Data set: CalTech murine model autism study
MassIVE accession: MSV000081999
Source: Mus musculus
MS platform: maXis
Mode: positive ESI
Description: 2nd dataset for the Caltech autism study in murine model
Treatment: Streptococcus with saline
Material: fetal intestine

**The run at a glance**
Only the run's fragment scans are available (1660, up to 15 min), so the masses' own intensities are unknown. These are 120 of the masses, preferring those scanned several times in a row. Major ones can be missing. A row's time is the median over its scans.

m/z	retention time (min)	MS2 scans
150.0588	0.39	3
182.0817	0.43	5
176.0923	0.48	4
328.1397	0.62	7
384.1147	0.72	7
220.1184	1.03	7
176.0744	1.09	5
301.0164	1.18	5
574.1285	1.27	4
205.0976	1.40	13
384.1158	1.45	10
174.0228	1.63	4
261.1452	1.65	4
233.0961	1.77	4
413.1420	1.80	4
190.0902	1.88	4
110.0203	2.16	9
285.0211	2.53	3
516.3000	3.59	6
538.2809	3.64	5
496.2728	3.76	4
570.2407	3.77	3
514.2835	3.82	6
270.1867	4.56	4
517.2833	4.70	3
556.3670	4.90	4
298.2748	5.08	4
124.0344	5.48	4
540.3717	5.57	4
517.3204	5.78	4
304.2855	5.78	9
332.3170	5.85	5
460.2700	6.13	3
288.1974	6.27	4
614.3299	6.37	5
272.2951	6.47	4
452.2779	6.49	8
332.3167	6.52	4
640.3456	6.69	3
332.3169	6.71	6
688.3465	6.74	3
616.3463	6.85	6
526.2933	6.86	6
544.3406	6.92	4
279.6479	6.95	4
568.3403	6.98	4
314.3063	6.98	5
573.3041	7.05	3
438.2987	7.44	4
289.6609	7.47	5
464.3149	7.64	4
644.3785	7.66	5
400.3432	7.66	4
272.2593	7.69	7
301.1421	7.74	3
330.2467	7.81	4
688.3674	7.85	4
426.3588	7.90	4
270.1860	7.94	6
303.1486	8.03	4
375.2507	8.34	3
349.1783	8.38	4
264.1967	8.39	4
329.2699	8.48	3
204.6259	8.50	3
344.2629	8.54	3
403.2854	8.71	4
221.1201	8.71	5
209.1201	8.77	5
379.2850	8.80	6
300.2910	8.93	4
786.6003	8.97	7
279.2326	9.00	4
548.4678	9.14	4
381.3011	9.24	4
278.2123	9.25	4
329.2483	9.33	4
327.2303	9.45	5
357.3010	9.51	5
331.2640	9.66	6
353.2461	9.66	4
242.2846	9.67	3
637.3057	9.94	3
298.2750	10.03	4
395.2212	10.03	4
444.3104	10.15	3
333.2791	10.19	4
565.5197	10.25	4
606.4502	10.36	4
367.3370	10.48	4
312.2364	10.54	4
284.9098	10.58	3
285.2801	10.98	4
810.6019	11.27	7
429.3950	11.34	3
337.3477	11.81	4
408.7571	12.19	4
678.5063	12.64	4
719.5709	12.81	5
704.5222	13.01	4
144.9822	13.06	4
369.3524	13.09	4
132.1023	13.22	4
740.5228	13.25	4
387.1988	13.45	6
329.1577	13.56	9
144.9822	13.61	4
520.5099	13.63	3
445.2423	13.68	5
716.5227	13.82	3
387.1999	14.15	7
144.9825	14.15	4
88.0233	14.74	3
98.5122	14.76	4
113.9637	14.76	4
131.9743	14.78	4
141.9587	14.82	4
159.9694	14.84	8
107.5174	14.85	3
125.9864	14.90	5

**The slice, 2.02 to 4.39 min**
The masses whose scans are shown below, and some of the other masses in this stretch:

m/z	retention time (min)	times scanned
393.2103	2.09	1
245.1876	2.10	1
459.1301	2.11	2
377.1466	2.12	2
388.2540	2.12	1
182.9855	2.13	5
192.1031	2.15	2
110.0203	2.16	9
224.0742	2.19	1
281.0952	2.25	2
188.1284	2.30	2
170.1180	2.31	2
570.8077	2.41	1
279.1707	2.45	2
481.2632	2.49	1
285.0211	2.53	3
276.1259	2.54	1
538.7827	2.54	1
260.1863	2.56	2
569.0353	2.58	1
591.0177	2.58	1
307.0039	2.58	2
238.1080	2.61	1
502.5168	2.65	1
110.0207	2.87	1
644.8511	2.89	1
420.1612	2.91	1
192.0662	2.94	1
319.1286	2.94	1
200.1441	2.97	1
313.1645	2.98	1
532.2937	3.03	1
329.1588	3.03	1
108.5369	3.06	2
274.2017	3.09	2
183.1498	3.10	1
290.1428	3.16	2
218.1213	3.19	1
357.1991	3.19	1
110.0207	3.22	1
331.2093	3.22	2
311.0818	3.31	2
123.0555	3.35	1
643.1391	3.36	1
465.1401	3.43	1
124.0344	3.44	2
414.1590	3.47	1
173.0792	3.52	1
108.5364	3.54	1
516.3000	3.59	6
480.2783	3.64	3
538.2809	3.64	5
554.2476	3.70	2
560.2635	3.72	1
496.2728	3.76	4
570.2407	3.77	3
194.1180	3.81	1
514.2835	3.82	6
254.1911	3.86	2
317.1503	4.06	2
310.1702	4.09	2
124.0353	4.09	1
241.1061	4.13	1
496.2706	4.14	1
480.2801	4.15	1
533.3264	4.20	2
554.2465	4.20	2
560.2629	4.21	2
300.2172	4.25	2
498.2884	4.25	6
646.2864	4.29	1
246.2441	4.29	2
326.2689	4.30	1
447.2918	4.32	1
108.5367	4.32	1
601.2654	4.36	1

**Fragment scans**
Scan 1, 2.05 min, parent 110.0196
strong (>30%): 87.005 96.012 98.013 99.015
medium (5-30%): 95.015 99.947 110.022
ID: Reads as inorganic or metal-containing ion. This scan alone may not settle the call.

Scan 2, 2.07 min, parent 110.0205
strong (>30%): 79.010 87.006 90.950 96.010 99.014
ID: Reads as inorganic or metal-containing ion. This scan alone may not settle the call.

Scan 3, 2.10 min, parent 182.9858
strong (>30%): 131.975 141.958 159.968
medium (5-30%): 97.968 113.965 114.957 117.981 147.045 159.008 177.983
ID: Reads as inorganic or metal-containing ion.

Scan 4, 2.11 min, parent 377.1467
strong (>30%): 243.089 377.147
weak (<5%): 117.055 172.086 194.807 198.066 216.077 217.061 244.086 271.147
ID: [M+H]+ of C17H20N4O6; best candidate, uncertain: Riboflavin, Cc1cc2nc3c(=O)[nH]c(=O)nc-3n(CC(O)C(O)C(O)CO)c2cc1C. Class: Pteridines and derivatives.
Peak assignments:
  377.147 C17H21N4O6+ precursor
  244.086 C13H12N2O3+•
  243.089 C12H11N4O2+
  217.061 C11H9N2O3+
  216.077 C11H10N3O2+
  198.066 C11H8N3O+
  117.055 C5H9O3+
Possible structures for C17H20N4O6 [M+H]+ (probability):
  Riboflavin, Cc1cc2nc3c(=O)[nH]c(=O)nc-3n(CC(O)C(O)C(O)CO)c2cc1C 0.56
  Cc1ccc2c(nc3c(=O)[nH]c(=O)nc-3n2CC(O)C(O)C(O)CO)c1C 0.07
  other 0.37

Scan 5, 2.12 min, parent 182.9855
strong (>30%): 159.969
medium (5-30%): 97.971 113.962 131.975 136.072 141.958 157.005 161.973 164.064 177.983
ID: Reads as inorganic or metal-containing ion.

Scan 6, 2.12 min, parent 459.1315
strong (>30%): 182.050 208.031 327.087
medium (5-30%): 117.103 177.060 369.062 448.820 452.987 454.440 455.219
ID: Fragments with one fitting formula: 117.103 C5H13N2O+.

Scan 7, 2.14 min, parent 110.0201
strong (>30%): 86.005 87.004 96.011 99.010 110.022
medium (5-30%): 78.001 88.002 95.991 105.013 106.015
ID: Reads as inorganic or metal-containing ion. This scan alone may not settle the call.

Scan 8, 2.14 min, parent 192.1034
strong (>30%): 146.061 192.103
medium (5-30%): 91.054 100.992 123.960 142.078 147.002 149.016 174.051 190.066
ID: Ion formula probably C11H14NO2+. This scan alone may not settle the call.

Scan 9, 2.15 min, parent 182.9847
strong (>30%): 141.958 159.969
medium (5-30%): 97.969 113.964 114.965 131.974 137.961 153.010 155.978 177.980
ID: Reads as inorganic or metal-containing ion.

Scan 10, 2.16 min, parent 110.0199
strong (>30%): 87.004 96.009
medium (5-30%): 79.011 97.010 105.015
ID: Reads as inorganic or metal-containing ion. This scan alone may not settle the call.

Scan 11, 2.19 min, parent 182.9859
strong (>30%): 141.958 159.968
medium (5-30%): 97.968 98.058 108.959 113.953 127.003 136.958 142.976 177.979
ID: Reads as inorganic or metal-containing ion.

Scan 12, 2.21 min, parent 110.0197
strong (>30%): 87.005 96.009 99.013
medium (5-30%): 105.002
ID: Reads as inorganic or metal-containing ion. This scan alone may not settle the call.

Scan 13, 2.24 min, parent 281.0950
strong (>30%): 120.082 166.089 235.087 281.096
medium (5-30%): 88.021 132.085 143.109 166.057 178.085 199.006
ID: Ion formula probably C13H17N2O3S+. This scan alone may not settle the call.

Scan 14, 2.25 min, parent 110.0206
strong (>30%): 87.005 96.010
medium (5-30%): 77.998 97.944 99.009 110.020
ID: Reads as inorganic or metal-containing ion. This scan alone may not settle the call.

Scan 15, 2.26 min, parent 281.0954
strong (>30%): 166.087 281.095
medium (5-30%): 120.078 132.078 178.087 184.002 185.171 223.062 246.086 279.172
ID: Ion formula probably C13H17N2O3S+. This scan alone may not settle the call.
Peak assignments:
  281.095 C13H17N2O3S+ precursor
  178.087 C10H12NO2+
  166.087 C9H12NO2+
Possible structures for C13H16N2O3S [M+H]+ (probability):
  3-phenyl-2-(1,3-thiazolidine-4-carbonylamino)propanoic acid, O=C(O)C(Cc1ccccc1)NC(=O)C1CSCN1 0.07
  O=C(O)C(Cc1ccccc1)NC(=O)C1NCCS1 (in silico) 0.07
  other 0.86

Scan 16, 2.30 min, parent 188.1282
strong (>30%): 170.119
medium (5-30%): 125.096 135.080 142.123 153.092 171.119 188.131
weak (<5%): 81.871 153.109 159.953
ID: The ion is C9H18NO3+. This scan alone may not settle the call.

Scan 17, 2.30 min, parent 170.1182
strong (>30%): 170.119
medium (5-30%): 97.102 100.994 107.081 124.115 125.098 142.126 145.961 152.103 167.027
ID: The ion is C9H16NO2+.

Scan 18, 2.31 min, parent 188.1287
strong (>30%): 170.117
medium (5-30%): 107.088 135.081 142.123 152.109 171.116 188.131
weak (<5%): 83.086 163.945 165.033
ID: The ion is C9H18NO3+. This scan alone may not settle the call.

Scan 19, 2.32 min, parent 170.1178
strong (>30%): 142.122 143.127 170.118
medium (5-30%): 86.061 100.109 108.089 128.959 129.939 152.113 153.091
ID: Likely formula C9H15NO2 ([M+H]+, ion C9H16NO2+).

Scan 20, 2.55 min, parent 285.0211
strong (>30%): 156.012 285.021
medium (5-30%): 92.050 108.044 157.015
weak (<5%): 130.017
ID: Best structure, with high confidence: Sulfachloropyridazine, Nc1ccc(S(=O)(=O)Nc2ccc(Cl)nn2)cc1 (C10H9ClN4O2S, [M+H]+). Class: Benzene and substituted derivatives.
Peak assignments:
  285.021 C10H10ClN4O2S+ precursor
  156.012 C6H6NO2S+ from *S(=O)(=O)c1ccc(N)cc1
  108.044 C6H6NO+
  92.050 C6H6N+ from *c1ccc(N)cc1
Possible structures for C10H9ClN4O2S [M+H]+ (probability):
  Sulfachloropyridazine, Nc1ccc(S(=O)(=O)Nc2ccc(Cl)nn2)cc1 0.91
  Sulfaclozine, Nc1ccc(S(=O)(=O)Nc2cncc(Cl)n2)cc1 0.04
  other 0.05

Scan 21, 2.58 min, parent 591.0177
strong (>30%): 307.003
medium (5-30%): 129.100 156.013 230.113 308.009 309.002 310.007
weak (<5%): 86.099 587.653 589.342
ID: Appears at about the same time as scan 20, and together they fit one molecule, C10H9ClN4O2S, as [M+H]+ there and [2M+Na]+ here. That would make the ion C20H18Cl2N8NaO4S2+.

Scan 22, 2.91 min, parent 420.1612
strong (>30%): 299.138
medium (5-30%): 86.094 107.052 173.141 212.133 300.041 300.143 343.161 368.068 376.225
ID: No annotation.

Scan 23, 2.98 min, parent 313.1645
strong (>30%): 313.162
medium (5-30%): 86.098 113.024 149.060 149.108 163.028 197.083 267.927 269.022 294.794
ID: Fragments with one fitting formula: 149.108 C9H13N2+, 113.024 C5H5O3+.

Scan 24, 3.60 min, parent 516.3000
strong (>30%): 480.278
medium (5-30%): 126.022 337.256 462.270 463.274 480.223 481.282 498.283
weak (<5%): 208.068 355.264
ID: [M+H]+ of C26H45NO7S. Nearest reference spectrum taurohyocholic acid, OS(=O)(=O)CCNC(=O)CCC(C)C1CCC2C3C(O)C(O)C4CC(O)CCC4(C)C3CCC12C; the fit is partial, so an isomer is as likely.
Peak assignments:
  480.278 C26H42NO5S+ (loss of 2 H2O)
  462.270 C26H40NO4S+ (loss of 3 H2O)
  355.264 C24H35O2+
  337.256 C21H37OS+
  126.022 C2H8NO3S+

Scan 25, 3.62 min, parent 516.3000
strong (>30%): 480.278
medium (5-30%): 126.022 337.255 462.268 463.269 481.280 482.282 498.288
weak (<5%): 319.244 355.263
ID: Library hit: taurohyocholic acid; C26H45NO7S; [M+H]+; CC(CCC(=O)NCCS(=O)(=O)O)C1CCC2C3C(O)C(O)C4CC(O)CCC4(C)C3CCC12C. Stereochemistry is not determined. Compound class: Lipids and lipid-like molecules > Steroids and steroid derivatives.
Peak assignments:
  498.288 C26H44NO6S+ (loss of H2O)
  480.278 C26H42NO5S+ (loss of 2 H2O)
  462.268 C26H40NO4S+ (loss of 3 H2O)
  355.263 C24H35O2+
  337.255 C24H33O+
  319.244 C24H31+
  126.022 C2H8NO3S+

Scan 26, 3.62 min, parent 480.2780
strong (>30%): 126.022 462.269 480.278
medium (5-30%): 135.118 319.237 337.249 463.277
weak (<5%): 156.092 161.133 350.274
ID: Comes out with scan 25, and together they fit one molecule, C26H45NO7S, as [M+H]+ there and [M+H-2H2O]+ here. So this ion is probably C26H42NO5S+.
Peak assignments:
  480.278 C26H42NO5S+ precursor
  463.277 C26H41NO4S+•
  462.269 C26H40NO4S+ (loss of H2O)
  161.133 C12H17+
  135.118 C10H15+
  126.022 C2H8NO3S+

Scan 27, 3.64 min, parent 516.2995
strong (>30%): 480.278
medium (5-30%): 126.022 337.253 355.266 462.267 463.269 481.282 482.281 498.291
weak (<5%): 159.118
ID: taurohyocholic acid, C26H45NO7S, [M+H]+, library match (level 2). SMILES CC(CCC(=O)NCCS(=O)(=O)O)C1CCC2C3C(O)C(O)C4CC(O)CCC4(C)C3CCC12C.
Peak assignments:
  498.291 C26H44NO6S+ (loss of H2O)
  480.278 C26H42NO5S+ (loss of 2 H2O)
  462.267 C26H40NO4S+ (loss of 3 H2O)
  337.253 C24H33O+
  126.022 C2H8NO3S+

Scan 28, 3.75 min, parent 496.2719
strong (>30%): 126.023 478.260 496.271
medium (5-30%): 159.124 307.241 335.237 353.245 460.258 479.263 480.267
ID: The ion is C26H42NO6S+. This scan alone may not settle the call.

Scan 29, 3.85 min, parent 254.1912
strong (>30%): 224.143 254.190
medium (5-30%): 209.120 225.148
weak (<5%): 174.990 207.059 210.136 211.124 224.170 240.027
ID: Ion formula probably C18H24N+. This scan alone may not settle the call.

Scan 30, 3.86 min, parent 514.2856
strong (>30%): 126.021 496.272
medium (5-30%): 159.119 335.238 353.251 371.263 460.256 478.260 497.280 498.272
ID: The ion is C26H44NO7S+. This scan alone may not settle the call.
Peak assignments:
  497.280 C26H43NO6S+•
  496.272 C26H42NO6S+ (loss of H2O)
  371.263 C21H39O3S+
  353.251 C21H37O2S+
  335.238 C24H31O+
Possible structures for C26H43NO7S [M+H]+ (probability):
  7-oxo-taurodeoxycholate, CC(CCC(=O)NCCS(=O)(=O)O)C1CCC2C3C(=O)CC4CC(O)CCC4(C)C3CC(O)C12C 0.17
  other 0.83

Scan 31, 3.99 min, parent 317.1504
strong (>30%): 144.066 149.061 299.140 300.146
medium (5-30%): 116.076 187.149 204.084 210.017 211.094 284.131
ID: Ion formula probably C17H21N2O4+.

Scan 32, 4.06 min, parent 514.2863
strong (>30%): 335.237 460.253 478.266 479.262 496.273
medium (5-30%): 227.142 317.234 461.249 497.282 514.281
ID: Ion formula probably C26H44NO7S+.

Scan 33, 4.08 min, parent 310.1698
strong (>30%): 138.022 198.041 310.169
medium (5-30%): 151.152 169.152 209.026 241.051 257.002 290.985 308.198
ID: Precursor loses C2H8NO4P to 169.152.

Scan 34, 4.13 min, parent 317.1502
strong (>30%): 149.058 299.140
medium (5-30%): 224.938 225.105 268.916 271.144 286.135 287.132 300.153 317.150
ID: Likely formula C17H20N2O4 ([M+H]+, ion C17H21N2O4+). Much of the strong signal is not assigned to this ion.

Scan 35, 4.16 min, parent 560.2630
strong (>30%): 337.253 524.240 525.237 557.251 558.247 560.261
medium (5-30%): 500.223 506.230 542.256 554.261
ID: No confident match or formula.

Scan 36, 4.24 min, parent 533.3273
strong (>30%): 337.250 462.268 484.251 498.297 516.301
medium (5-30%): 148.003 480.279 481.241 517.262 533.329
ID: [M+NH4]+ of C26H45NO7S; probably Taurocholic acid, CC(CCC(=O)NCCS(=O)(=O)O)C1CCC2C3C(O)CC4CC(O)CCC4(C)C3CC(O)C12C or a near isomer. Class: Steroids and steroid derivatives.
Peak assignments:
  533.329 C26H49N2O7S+ precursor
  516.301 C26H46NO7S+ (loss of NH3)
  480.279 C26H42NO5S+ (loss of 2 H2O + NH3)
  462.268 C26H40NO4S+
  337.250 C19H33N2O3+
Possible structures for C26H45NO7S [M+NH4]+ (probability):
  Taurocholic acid, CC(CCC(=O)NCCS(=O)(=O)O)C1CCC2C3C(O)CC4CC(O)CCC4(C)C3CC(O)C12C 0.20
  CC(CCC(=O)NCCS(=O)(=O)O)C1CCC2C3(O)CCC4CC(O)CCC4(C)C3CC(O)C12C 0.09
  CC(CCC(=O)NCCS(=O)(=O)O)C1CCC2C3C(O)CC4CC(O)CCC4(C)C3(O)CCC12C 0.05
  CC1CC(O)CC2CC(O)C3C(CC(O)C4(C)C(C(C)CCC(=O)NCCS(=O)(=O)O)CCC34)C12 0.05
  CC(CCC(=O)NCCS(=O)(=O)O)C1C(O)CC2C3C(O)CC4CC(O)CCC4(C)C3CCC21C 0.04
  other 0.57

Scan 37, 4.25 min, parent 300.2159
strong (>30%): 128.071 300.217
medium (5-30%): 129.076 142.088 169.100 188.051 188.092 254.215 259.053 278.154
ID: Ion formula probably C16H30NO4+. This scan alone may not settle the call.

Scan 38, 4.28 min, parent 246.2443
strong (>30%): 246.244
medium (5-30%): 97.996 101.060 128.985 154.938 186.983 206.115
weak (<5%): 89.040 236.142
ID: Ion formula probably C14H32NO2+. This scan alone may not settle the call.

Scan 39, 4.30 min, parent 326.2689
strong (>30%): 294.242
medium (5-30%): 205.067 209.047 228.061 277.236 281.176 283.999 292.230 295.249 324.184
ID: Ion formula probably C19H36NO3+.

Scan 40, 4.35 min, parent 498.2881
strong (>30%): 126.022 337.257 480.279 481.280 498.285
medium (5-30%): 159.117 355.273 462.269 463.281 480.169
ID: Elutes with scan 36, and the two masses fit one molecule, C26H45NO7S, as [M+NH4]+ there and [M+H-H2O]+ here. Without that clue: Precursor loses H2O to 480.279. Fragments with one fitting formula: 159.117 C12H15+.

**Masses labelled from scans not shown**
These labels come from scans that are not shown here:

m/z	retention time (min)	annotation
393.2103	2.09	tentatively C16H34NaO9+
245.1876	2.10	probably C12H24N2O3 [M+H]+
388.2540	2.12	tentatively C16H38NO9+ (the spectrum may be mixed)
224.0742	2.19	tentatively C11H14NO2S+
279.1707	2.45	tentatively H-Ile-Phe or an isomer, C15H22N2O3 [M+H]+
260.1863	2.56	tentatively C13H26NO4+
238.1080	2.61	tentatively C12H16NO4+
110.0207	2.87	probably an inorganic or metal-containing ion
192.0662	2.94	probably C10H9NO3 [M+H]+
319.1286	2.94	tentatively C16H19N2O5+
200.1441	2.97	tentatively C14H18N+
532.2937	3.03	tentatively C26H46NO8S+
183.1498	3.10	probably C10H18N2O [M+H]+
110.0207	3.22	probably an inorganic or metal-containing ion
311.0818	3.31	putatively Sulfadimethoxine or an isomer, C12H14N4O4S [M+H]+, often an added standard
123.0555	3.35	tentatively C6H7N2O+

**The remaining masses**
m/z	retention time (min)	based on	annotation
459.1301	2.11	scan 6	unlabelled
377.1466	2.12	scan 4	tentatively Riboflavin, C17H20N4O6 [M+H]+
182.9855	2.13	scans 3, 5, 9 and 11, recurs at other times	probably an inorganic or metal-containing ion (perhaps background, or a peak's tail)
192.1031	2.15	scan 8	tentatively C11H14NO2+
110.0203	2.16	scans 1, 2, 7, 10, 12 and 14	probably an inorganic or metal-containing ion
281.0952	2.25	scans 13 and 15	tentatively C13H17N2O3S+
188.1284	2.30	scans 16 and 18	probably C9H18NO3+
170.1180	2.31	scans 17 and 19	probably C9H15NO2 [M+H]+
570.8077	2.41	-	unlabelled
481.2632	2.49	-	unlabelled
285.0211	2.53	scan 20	Sulfachloropyridazine, C10H9ClN4O2S [M+H]+, often an added standard
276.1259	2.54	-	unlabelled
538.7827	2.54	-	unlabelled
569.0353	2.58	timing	probably [2M+H]+ of the molecule that gives 285.0211 (Sulfachloropyridazine), often an added standard
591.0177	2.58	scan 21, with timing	probably [2M+Na]+ of the molecule that gives 285.0211 (Sulfachloropyridazine), often an added standard
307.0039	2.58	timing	probably [M+Na]+ of the molecule that gives 285.0211 (Sulfachloropyridazine), often an added standard
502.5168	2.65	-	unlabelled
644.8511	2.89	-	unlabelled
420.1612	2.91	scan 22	unlabelled
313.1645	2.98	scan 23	unlabelled
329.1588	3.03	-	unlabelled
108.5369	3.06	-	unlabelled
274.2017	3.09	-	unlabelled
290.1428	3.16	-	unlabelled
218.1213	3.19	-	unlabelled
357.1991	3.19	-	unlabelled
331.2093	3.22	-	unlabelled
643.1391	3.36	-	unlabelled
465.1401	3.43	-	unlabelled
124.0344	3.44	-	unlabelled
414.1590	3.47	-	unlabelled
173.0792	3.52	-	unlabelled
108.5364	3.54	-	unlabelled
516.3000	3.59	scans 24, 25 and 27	putatively taurohyocholic acid, C26H45NO7S [M+H]+
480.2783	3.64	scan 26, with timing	probably [M+H-2H2O]+ of the molecule that gives 516.3000 (putatively taurohyocholic acid)
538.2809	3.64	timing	probably [M+Na]+ of the molecule that gives 516.3000 (putatively taurohyocholic acid)
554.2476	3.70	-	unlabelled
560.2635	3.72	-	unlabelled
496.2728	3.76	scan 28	probably C26H42NO6S+
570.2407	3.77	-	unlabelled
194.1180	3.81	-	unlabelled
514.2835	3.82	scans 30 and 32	probably C26H44NO7S+
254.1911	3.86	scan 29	tentatively C18H24N+
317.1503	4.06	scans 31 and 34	probably C17H20N2O4 [M+H]+ (the spectrum may be mixed)
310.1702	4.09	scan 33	unlabelled
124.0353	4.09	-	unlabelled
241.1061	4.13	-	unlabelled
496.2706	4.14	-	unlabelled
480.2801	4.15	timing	probably [M+H-2H2O]+ of the molecule that gives 533.3264 (likely Taurocholic acid or an isomer)
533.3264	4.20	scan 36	likely Taurocholic acid or an isomer, C26H45NO7S [M+NH4]+
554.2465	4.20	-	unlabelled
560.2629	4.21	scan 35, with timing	probably [M+2Na-H]+ of the molecule that gives 533.3264 (likely Taurocholic acid or an isomer)
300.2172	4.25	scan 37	tentatively C16H30NO4+
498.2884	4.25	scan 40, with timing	probably [M+H-H2O]+ of the molecule that gives 533.3264 (likely Taurocholic acid or an isomer)
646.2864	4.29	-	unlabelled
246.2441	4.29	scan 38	tentatively C14H32NO2+
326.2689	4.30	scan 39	tentatively C19H36NO3+
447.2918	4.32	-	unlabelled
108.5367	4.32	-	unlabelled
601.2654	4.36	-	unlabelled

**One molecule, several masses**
- At 2.53 min, 4 masses probably come from one molecule, Sulfachloropyridazine (C10H9ClN4O2S), often an added standard: 285.0211 [M+H]+, 307.0039 [M+Na]+, 569.0353 [2M+H]+ and 591.0177 [2M+Na]+.
- At 3.59 min, 3 masses probably come from one molecule, putatively taurohyocholic acid (C26H45NO7S): 516.3000 [M+H]+, 538.2809 [M+Na]+ and 480.2783 [M+H-2H2O]+.
- At 4.20 min, 4 masses probably come from one molecule, likely Taurocholic acid or an isomer (C26H45NO7S): 533.3264 [M+NH4]+, 498.2884 [M+H-H2O]+, 480.2801 [M+H-2H2O]+ and 560.2629 [M+2Na-H]+.